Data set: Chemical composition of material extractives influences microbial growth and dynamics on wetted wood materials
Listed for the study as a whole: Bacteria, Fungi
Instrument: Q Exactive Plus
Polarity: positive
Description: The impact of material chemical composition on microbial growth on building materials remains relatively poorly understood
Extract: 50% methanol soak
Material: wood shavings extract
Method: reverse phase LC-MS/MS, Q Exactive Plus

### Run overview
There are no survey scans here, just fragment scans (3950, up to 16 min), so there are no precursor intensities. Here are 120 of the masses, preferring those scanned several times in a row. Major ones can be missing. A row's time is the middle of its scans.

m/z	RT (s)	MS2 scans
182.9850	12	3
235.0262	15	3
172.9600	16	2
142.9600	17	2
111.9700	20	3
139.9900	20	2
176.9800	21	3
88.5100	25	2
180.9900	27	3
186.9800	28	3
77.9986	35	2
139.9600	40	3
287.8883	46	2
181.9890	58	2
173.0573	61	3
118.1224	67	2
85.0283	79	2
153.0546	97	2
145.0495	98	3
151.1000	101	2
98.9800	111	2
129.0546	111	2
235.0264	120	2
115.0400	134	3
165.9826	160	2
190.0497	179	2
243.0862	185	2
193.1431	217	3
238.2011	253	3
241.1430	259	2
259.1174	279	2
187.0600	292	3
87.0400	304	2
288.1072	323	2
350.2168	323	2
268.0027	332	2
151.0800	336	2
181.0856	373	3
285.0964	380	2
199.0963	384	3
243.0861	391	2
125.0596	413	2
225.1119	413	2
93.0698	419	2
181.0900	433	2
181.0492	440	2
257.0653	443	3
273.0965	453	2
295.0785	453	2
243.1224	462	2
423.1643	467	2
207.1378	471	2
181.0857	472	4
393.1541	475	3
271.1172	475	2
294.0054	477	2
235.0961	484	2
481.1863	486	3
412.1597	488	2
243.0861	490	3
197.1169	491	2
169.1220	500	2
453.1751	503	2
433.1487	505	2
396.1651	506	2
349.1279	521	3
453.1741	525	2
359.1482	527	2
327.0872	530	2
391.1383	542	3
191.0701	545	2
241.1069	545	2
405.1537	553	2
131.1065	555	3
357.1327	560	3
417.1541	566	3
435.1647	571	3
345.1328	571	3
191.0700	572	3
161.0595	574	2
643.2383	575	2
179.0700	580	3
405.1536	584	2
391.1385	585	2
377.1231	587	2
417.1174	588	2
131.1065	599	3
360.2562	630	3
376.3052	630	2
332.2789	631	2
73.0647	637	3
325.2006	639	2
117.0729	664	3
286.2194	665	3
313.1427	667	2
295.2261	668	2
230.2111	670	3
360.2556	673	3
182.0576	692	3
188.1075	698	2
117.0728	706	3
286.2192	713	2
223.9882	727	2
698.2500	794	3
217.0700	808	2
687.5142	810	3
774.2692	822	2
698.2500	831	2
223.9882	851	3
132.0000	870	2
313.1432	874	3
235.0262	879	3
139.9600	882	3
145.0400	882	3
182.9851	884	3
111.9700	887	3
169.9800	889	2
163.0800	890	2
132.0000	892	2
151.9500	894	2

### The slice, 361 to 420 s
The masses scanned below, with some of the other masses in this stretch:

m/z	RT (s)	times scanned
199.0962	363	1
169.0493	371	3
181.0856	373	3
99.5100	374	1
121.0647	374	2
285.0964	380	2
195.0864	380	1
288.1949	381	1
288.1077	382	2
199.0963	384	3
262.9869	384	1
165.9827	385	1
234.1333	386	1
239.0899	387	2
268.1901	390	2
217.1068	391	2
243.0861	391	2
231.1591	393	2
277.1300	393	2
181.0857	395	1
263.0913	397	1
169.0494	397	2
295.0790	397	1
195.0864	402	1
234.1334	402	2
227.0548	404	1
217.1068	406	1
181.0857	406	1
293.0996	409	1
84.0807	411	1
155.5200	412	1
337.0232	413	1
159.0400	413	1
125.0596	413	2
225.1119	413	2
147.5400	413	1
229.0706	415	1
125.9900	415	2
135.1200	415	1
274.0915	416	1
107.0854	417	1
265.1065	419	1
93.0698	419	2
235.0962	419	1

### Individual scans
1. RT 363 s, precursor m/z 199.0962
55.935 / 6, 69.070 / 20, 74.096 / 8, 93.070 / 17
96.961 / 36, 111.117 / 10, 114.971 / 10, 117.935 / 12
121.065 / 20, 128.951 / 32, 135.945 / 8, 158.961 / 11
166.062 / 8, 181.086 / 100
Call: Likely formula C10H14O4 ([M+H]+, ion C10H15O4+). Estimated probability 0.99. Class: Phenols.
Peak assignments:
  181.086: C10H13O3+
  121.065: C8H9O+
  111.117: C8H15+
  93.070: C7H9+
  69.070: C5H9+

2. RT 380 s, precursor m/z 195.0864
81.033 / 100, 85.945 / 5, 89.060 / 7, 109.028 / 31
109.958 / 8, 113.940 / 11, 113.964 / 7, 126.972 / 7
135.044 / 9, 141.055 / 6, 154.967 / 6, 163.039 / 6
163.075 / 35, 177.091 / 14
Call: Likely formula C7H14O6 ([M+H]+, ion C7H15O6+). Estimated probability 0.99. Class: Organooxygen compounds.
Peak assignments:
  141.055: C7H9O3+
  109.028: C6H5O2+
  89.060: C4H9O2+
  81.033: C5H5O+
Candidates for C7H14O6 [M+H]+, with the chance of each:
  Quebrachitol, COC1C(O)C(O)C(O)C(O)C1O: 0.21
  other: 0.79

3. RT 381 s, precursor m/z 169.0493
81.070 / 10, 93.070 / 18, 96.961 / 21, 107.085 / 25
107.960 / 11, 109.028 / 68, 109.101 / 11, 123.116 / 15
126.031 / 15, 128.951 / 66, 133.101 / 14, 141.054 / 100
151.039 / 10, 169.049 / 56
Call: Likely formula C8H8O4 ([M+H]+, ion C8H9O4+). Estimated probability 0.99.
Peak assignments:
  169.049: C8H9O4+ (precursor)
  151.039: C8H7O3+
  141.054: C7H9O3+
  109.028: C6H5O2+
  81.070: C6H9+
Candidates for C8H8O4 [M+H]+, with the chance of each:
  2,6-Dimethoxyquinone, COC1=CC(=O)C=C(OC)C1=O: 0.16
  2,5-Dimethoxy-1,4-benzoquinone, COC1=CC(=O)C(OC)=CC1=O: 0.10
  4,5-dimethoxycyclohexa-3,5-diene-1,2-dione, COC1=CC(=O)C(=O)C=C1OC: 0.04
  3,5-dimethoxycyclohexa-3,5-diene-1,2-dione, COC1=CC(=O)C(=O)C(OC)=C1: 0.04
  other: 0.66

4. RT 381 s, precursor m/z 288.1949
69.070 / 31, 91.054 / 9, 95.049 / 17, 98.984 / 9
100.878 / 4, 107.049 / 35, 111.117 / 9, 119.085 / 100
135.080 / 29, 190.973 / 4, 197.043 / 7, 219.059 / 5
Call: Likely formula C18H22O2 ([M+NH4]+, ion C18H26NO2+). Estimated probability 0.95. Class: Benzene and substituted derivatives.
Peak assignments:
  135.080: C9H11O+
  119.085: C9H11+
  111.117: C8H15+
  107.049: C7H7O+
  95.049: C6H7O+
  91.054: C7H7+
  69.070: C5H9+
Candidates for C18H22O2 [M+NH4]+, with the chance of each:
  Dicumyl peroxide, CC(C)(OOC(C)(C)c1ccccc1)c1ccccc1: 0.10
  other: 0.90

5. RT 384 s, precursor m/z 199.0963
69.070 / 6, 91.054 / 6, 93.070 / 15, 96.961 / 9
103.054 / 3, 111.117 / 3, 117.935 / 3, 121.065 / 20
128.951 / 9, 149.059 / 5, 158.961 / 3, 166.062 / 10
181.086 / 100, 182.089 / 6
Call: Likely formula C10H14O4 ([M+H]+, ion C10H15O4+). Estimated probability 0.99.
Peak assignments:
  181.086: C10H13O3+
  149.059: C9H9O2+
  121.065: C8H9O+
  93.070: C7H9+
  91.054: C7H7+
  69.070: C5H9+

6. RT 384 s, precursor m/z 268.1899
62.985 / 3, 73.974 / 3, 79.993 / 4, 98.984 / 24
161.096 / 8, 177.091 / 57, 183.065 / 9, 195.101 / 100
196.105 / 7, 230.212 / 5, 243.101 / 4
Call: Composition C15H26NO3+; not identified further. Estimated probability 0.99.
Peak assignments:
  195.101: C11H15O3+

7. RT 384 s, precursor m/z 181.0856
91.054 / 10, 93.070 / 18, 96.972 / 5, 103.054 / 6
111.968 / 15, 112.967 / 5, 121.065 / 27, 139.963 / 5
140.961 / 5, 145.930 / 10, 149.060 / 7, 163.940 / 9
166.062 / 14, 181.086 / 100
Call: Composition C10H13O3+; not identified further. Estimated probability 0.98.
Peak assignments:
  181.086: C10H13O3+ (precursor)
  149.060: C9H9O2+
  121.065: C8H9O+
  103.054: C8H7+
  93.070: C7H9+
  91.054: C7H7+

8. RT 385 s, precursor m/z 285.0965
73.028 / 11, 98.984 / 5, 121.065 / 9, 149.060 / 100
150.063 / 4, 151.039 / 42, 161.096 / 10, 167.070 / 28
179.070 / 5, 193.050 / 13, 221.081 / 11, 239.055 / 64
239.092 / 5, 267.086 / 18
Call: Ion formula probably C13H17O7+. Estimated probability 0.81.
Peak assignments:
  267.086: C13H15O6+
  239.092: C12H15O5+
  239.055: C11H11O6+
  221.081: C12H13O4+
  193.050: C10H9O4+
  179.070: C10H11O3+
  167.070: C9H11O3+
  161.096: C11H13O+
  151.039: C8H7O3+
  149.060: C9H9O2+
  121.065: C8H9O+
  73.028: C3H5O2+

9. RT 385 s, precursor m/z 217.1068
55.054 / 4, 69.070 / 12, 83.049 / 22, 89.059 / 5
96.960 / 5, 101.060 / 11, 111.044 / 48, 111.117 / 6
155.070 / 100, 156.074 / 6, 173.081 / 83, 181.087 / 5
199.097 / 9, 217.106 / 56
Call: Composition C10H17O5+; not identified further. Estimated probability 0.99.
Peak assignments:
  217.106: C10H17O5+ (precursor)
  199.097: C10H15O4+
  173.081: C8H13O4+
  155.070: C8H11O3+
  111.117: C8H15+
  111.044: C6H7O2+
  101.060: C5H9O2+
  89.059: C4H9O2+
  83.049: C5H7O+
  69.070: C5H9+
  55.054: C4H7+

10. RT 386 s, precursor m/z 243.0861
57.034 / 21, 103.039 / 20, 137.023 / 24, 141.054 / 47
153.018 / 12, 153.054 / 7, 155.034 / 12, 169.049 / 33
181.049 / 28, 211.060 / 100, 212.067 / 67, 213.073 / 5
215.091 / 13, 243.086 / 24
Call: Likely formula C11H14O6 ([M+H]+, ion C11H15O6+). Estimated probability 0.71.
Peak assignments:
  243.086: C11H15O6+ (precursor)
  215.091: C10H15O5+
  211.060: C10H11O5+
  181.049: C9H9O4+
  169.049: C8H9O4+
  155.034: C7H7O4+
  153.054: C8H9O3+
  153.018: C7H5O4+
  141.054: C7H9O3+
  137.023: C7H5O3+
  103.039: C4H7O3+
  57.034: C3H5O+

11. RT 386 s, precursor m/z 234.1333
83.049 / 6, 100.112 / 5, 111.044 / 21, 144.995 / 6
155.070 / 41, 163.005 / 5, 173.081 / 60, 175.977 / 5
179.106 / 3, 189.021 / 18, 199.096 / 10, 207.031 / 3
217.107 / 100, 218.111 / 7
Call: Composition C10H20NO5+; not identified further. Estimated probability 1.00.
Peak assignments:
  217.107: C10H17O5+
  199.096: C10H15O4+
  173.081: C8H13O4+
  155.070: C8H11O3+
  111.044: C6H7O2+
  83.049: C5H7O+

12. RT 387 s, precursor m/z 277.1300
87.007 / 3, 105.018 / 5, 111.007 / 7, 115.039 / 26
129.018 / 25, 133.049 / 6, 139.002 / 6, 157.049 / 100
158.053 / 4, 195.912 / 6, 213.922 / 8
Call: C12H20O7, seen as [M+H]+. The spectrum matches Triethyl citrate, CCOC(=O)CC(O)(CC(=O)OCC)C(=O)OCC (MSI level 2). Compound class: Organic acids and derivatives / Carboxylic acids and derivatives.
Peak assignments:
  157.049: C7H9O4+
  133.049: C5H9O4+
  129.018: C5H5O4+
  115.039: C5H7O3+
  111.007: C5H3O3+
  105.018: C3H5O4+
  87.007: C3H3O3+

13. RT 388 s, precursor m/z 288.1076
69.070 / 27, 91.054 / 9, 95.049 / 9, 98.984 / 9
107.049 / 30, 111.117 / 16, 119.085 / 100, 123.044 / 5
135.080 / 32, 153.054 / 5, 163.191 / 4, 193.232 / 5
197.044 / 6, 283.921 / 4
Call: Ion formula probably C12H18NO7+. Estimated probability 0.53.
Peak assignments:
  197.044: C9H9O5+
  153.054: C8H9O3+
  135.080: C9H11O+
  123.044: C7H7O2+
  119.085: C9H11+
  111.117: C8H15+
  107.049: C7H7O+
  95.049: C6H7O+
  91.054: C7H7+
  69.070: C5H9+

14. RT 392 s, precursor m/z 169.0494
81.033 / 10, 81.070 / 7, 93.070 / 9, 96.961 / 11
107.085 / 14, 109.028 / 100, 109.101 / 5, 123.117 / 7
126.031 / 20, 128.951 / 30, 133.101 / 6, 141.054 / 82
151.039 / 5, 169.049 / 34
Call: Likely formula C8H8O4 ([M+H]+, ion C8H9O4+). Estimated probability 0.99.
Peak assignments:
  169.049: C8H9O4+ (precursor)
  151.039: C8H7O3+
  141.054: C7H9O3+
  109.028: C6H5O2+
  81.070: C6H9+
  81.033: C5H5O+
Candidates for C8H8O4 [M+H]+, with the chance of each:
  2,6-Dimethoxyquinone, COC1=CC(=O)C=C(OC)C1=O: 0.16
  2,5-Dimethoxy-1,4-benzoquinone, COC1=CC(=O)C(OC)=CC1=O: 0.10
  4,5-dimethoxycyclohexa-3,5-diene-1,2-dione, COC1=CC(=O)C(=O)C=C1OC: 0.04
  3,5-dimethoxycyclohexa-3,5-diene-1,2-dione, COC1=CC(=O)C(=O)C(OC)=C1: 0.04
  other: 0.66

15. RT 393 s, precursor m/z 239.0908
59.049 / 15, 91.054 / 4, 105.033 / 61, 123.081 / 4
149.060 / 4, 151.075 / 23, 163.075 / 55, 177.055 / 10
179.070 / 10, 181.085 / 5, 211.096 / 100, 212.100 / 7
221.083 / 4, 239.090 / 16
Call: Likely formula C12H14O5 ([M+H]+, ion C12H15O5+). Estimated probability 0.95.
Peak assignments:
  239.090: C12H15O5+ (precursor)
  211.096: C11H15O4+
  181.085: C10H13O3+
  179.070: C10H11O3+
  177.055: C10H9O3+
  163.075: C10H11O2+
  151.075: C9H11O2+
  105.033: C7H5O+
  59.049: C3H7O+

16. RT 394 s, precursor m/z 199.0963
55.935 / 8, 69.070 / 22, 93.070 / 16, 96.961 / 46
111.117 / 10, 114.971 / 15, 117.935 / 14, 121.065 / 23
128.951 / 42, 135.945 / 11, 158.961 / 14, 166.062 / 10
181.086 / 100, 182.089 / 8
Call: Likely formula C10H14O4 ([M+H]+, ion C10H15O4+). Estimated probability 0.98. Class: Phenols.
Peak assignments:
  181.086: C10H13O3+
  121.065: C8H9O+
  111.117: C8H15+
  93.070: C7H9+
  69.070: C5H9+

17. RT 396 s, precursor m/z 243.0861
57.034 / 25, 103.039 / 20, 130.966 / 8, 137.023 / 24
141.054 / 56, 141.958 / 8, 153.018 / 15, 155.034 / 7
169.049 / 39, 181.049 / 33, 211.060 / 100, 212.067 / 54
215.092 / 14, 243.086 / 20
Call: Composition C11H15O6+; not identified further. Estimated probability 0.95.
Peak assignments:
  243.086: C11H15O6+ (precursor)
  215.092: C10H15O5+
  211.060: C10H11O5+
  181.049: C9H9O4+
  169.049: C8H9O4+
  155.034: C7H7O4+
  153.018: C7H5O4+
  141.054: C7H9O3+
  137.023: C7H5O3+
  103.039: C4H7O3+
  57.034: C3H5O+

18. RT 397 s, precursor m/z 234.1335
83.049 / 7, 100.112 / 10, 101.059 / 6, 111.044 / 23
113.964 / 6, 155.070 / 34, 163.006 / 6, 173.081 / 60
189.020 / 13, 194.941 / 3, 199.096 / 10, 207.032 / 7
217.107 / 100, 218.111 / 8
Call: Composition C10H20NO5+; not identified further. Estimated probability 1.00.
Peak assignments:
  217.107: C10H17O5+
  199.096: C10H15O4+
  173.081: C8H13O4+
  155.070: C8H11O3+
  111.044: C6H7O2+
  101.059: C5H9O2+
  83.049: C5H7O+

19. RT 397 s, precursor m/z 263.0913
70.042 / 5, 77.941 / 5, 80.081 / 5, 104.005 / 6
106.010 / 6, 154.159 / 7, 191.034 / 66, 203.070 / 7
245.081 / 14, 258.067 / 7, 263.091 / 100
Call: Likely formula C14H14O5 ([M+H]+, ion C14H15O5+). Estimated probability 0.94.
Peak assignments:
  263.091: C14H15O5+ (precursor)
  245.081: C14H13O4+
  203.070: C12H11O3+
  191.034: C10H7O4+
Candidates for C14H14O5 [M+H]+, with the chance of each:
  Khellactone, CC1(C)Oc2ccc3ccc(=O)oc3c2C(O)C1O: 0.26
  Rutaretin, CC(C)(O)C1Cc2cc3ccc(=O)oc3c(O)c2O1: 0.11
  CC1(C)Oc2ccc3c(=O)ccoc3c2C(O)C1O: 0.09
  Smyrindiol, CC(C)(O)C1Oc2cc3oc(=O)ccc3cc2C1O: 0.05
  CC1(C)Oc2cc3oc(=O)ccc3cc2C(O)C1O: 0.03
  other: 0.46

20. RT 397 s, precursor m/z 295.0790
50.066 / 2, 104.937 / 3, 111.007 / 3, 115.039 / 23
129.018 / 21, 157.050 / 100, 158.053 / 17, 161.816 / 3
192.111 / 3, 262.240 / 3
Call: Ion formula probably C14H15O7+. Estimated probability 0.89.
Peak assignments:
  157.050: C7H9O4+
  129.018: C5H5O4+
  115.039: C5H7O3+

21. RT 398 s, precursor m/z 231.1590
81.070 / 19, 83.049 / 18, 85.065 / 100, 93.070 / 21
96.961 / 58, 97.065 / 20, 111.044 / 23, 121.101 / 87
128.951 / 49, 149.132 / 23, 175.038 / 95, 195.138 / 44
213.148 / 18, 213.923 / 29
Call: Composition C12H23O4+; not identified further. Estimated probability 0.96.
Peak assignments:
  213.148: C12H21O3+
  195.138: C12H19O2+
  149.132: C11H17+
  121.101: C9H13+
  111.044: C6H7O2+
  97.065: C6H9O+
  93.070: C7H9+
  85.065: C5H9O+
  83.049: C5H7O+
  81.070: C6H9+

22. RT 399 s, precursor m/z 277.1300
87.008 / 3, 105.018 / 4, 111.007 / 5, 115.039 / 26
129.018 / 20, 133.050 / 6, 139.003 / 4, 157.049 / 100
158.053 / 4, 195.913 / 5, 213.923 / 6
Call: [M+H]+ of Triethyl citrate (C12H20O7); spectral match. CCOC(=O)CC(O)(CC(=O)OCC)C(=O)OCC.
Peak assignments:
  157.049: C7H9O4+
  133.050: C5H9O4+
  129.018: C5H5O4+
  115.039: C5H7O3+
  111.007: C5H3O3+
  105.018: C3H5O4+
  87.008: C3H3O3+

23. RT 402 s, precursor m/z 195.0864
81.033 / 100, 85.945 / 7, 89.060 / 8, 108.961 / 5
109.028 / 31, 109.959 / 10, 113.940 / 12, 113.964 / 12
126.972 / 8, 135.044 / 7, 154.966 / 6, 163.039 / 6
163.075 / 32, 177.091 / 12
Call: Tentatively Quebrachitol, COC1C(O)C(O)C(O)C(O)C1O or a related isomer (C7H14O6, [M+H]+). Estimated probability 0.50.
Peak assignments:
  109.028: C6H5O2+
  89.060: C4H9O2+
  81.033: C5H5O+
Candidates for C7H14O6 [M+H]+, with the chance of each:
  Quebrachitol, COC1C(O)C(O)C(O)C(O)C1O: 0.21
  other: 0.79

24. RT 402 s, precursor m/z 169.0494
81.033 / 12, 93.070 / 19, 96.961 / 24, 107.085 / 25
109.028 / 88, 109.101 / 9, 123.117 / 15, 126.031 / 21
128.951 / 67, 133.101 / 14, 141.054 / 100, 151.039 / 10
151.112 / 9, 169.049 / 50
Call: Likely formula C8H8O4 ([M+H]+, ion C8H9O4+). Estimated probability 0.99.
Peak assignments:
  169.049: C8H9O4+ (precursor)
  151.039: C8H7O3+
  141.054: C7H9O3+
  109.028: C6H5O2+
  81.033: C5H5O+
Candidates for C8H8O4 [M+H]+, with the chance of each:
  2,6-Dimethoxyquinone, COC1=CC(=O)C=C(OC)C1=O: 0.16
  2,5-Dimethoxy-1,4-benzoquinone, COC1=CC(=O)C(OC)=CC1=O: 0.10
  4,5-dimethoxycyclohexa-3,5-diene-1,2-dione, COC1=CC(=O)C(=O)C=C1OC: 0.04
  3,5-dimethoxycyclohexa-3,5-diene-1,2-dione, COC1=CC(=O)C(=O)C(OC)=C1: 0.04
  other: 0.66

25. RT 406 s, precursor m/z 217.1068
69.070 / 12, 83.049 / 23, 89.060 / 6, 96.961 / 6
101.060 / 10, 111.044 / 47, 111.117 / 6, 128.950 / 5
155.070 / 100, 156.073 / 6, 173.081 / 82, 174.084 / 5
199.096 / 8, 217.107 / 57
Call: Composition C10H17O5+; not identified further. Estimated probability 0.99.
Peak assignments:
  217.107: C10H17O5+ (precursor)
  199.096: C10H15O4+
  173.081: C8H13O4+
  155.070: C8H11O3+
  111.117: C8H15+
  111.044: C6H7O2+
  101.060: C5H9O2+
  89.060: C4H9O2+
  83.049: C5H7O+
  69.070: C5H9+

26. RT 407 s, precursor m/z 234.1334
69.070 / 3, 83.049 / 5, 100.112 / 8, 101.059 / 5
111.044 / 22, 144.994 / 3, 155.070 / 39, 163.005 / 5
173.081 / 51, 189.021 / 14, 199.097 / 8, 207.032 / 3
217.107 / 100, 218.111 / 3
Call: Composition C10H20NO5+; not identified further. Estimated probability 1.00.
Peak assignments:
  217.107: C10H17O5+
  199.097: C10H15O4+
  173.081: C8H13O4+
  155.070: C8H11O3+
  111.044: C6H7O2+
  101.059: C5H9O2+
  83.049: C5H7O+

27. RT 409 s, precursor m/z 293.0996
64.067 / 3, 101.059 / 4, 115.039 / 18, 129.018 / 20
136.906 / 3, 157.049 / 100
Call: Ion formula probably C13H18NaO6+. This ion alone may not settle the call. Estimated probability 0.71.
Peak assignments:
  157.049: C7H9O4+
  129.018: C5H5O4+
  115.039: C5H7O3+
  101.059: C5H9O2+

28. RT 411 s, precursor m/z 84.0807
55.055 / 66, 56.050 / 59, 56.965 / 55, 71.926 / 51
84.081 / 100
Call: Likely formula C5H9N ([M+H]+, ion C5H10N+). Estimated probability 0.91.
Peak assignments:
  84.081: C5H10N+ (precursor)
  56.050: C3H6N+
  55.055: C4H7+
Candidates for C5H9N [M+H]+, with the chance of each:
  2-methyl-1-azabicyclo[1.1.1]pentane, CC1C2CN1C2: 0.37
  1,2,3,6-Tetrahydropyridine, C1=CCNCC1: 0.12
  4-methyl-1-azabicyclo[2.1.0]pentane, CC12CCN1C2: 0.11
  other: 0.40

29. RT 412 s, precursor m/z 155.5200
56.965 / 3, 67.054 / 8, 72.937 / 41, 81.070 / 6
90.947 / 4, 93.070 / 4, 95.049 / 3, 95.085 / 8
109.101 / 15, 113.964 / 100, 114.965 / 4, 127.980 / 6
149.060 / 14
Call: Unassigned.

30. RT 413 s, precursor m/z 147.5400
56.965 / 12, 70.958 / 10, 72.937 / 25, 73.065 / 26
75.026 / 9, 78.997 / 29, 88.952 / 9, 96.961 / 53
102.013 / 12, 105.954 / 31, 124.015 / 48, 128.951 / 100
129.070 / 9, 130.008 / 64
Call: Unknown.

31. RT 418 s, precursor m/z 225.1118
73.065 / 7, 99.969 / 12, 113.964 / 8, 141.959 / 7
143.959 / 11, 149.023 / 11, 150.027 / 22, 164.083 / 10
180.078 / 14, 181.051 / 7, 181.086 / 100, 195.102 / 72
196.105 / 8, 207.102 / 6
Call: Likely formula C12H16O4 ([M+H]+, ion C12H17O4+). Estimated probability 0.77.
Peak assignments:
  207.102: C12H15O3+
  195.102: C11H15O3+
  181.086: C10H13O3+
  73.065: C4H9O+

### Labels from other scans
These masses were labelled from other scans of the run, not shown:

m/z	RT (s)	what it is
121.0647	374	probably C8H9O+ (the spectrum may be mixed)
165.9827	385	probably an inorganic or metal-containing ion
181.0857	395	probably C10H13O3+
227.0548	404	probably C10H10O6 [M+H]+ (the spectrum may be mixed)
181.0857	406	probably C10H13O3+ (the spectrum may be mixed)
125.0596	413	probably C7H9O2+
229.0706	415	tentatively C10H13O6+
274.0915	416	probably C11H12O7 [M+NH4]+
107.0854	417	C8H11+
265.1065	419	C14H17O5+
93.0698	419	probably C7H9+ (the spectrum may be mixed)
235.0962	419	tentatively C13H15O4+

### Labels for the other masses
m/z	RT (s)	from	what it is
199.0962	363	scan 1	probably C10H14O4 [M+H]+
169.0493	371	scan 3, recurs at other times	probably C8H8O4 [M+H]+ (perhaps background, or a peak's tail)
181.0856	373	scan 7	C10H13O3+
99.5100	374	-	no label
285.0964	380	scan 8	tentatively C13H17O7+
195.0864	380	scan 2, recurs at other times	probably C7H14O6 [M+H]+ (perhaps background, or a peak's tail)
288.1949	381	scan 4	probably C18H22O2 [M+NH4]+
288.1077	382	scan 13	tentatively C12H18NO7+
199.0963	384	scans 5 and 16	probably C10H14O4 [M+H]+
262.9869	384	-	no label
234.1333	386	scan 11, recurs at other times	C10H20NO5+ (perhaps background, or a peak's tail)
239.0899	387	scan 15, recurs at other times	probably C12H14O5 [M+H]+ (perhaps background, or a peak's tail)
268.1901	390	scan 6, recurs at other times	C15H26NO3+ (perhaps background, or a peak's tail)
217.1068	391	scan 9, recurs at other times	C10H17O5+ (perhaps background, or a peak's tail)
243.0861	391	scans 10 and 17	probably C11H14O6 [M+H]+
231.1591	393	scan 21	C12H23O4+
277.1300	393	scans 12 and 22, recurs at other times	putatively Triethyl citrate, C12H20O7 [M+H]+, usually a lab contaminant (perhaps background, or a peak's tail)
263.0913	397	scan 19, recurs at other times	probably C14H14O5 [M+H]+ (perhaps background, or a peak's tail)
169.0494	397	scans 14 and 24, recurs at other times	probably C8H8O4 [M+H]+ (perhaps background, or a peak's tail)
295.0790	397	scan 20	tentatively C14H15O7+
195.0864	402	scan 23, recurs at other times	tentatively Quebrachitol or an isomer, C7H14O6 [M+H]+ (perhaps background, or a peak's tail)
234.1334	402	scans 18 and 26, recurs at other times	C10H20NO5+ (perhaps background, or a peak's tail)
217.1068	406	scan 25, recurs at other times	C10H17O5+ (perhaps background, or a peak's tail)
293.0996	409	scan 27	tentatively C13H18NaO6+
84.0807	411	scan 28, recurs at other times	probably C5H9N [M+H]+ (perhaps background, or a peak's tail)
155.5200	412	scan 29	no label
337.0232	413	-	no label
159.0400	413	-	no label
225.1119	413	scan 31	probably C12H16O4 [M+H]+
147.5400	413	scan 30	no label
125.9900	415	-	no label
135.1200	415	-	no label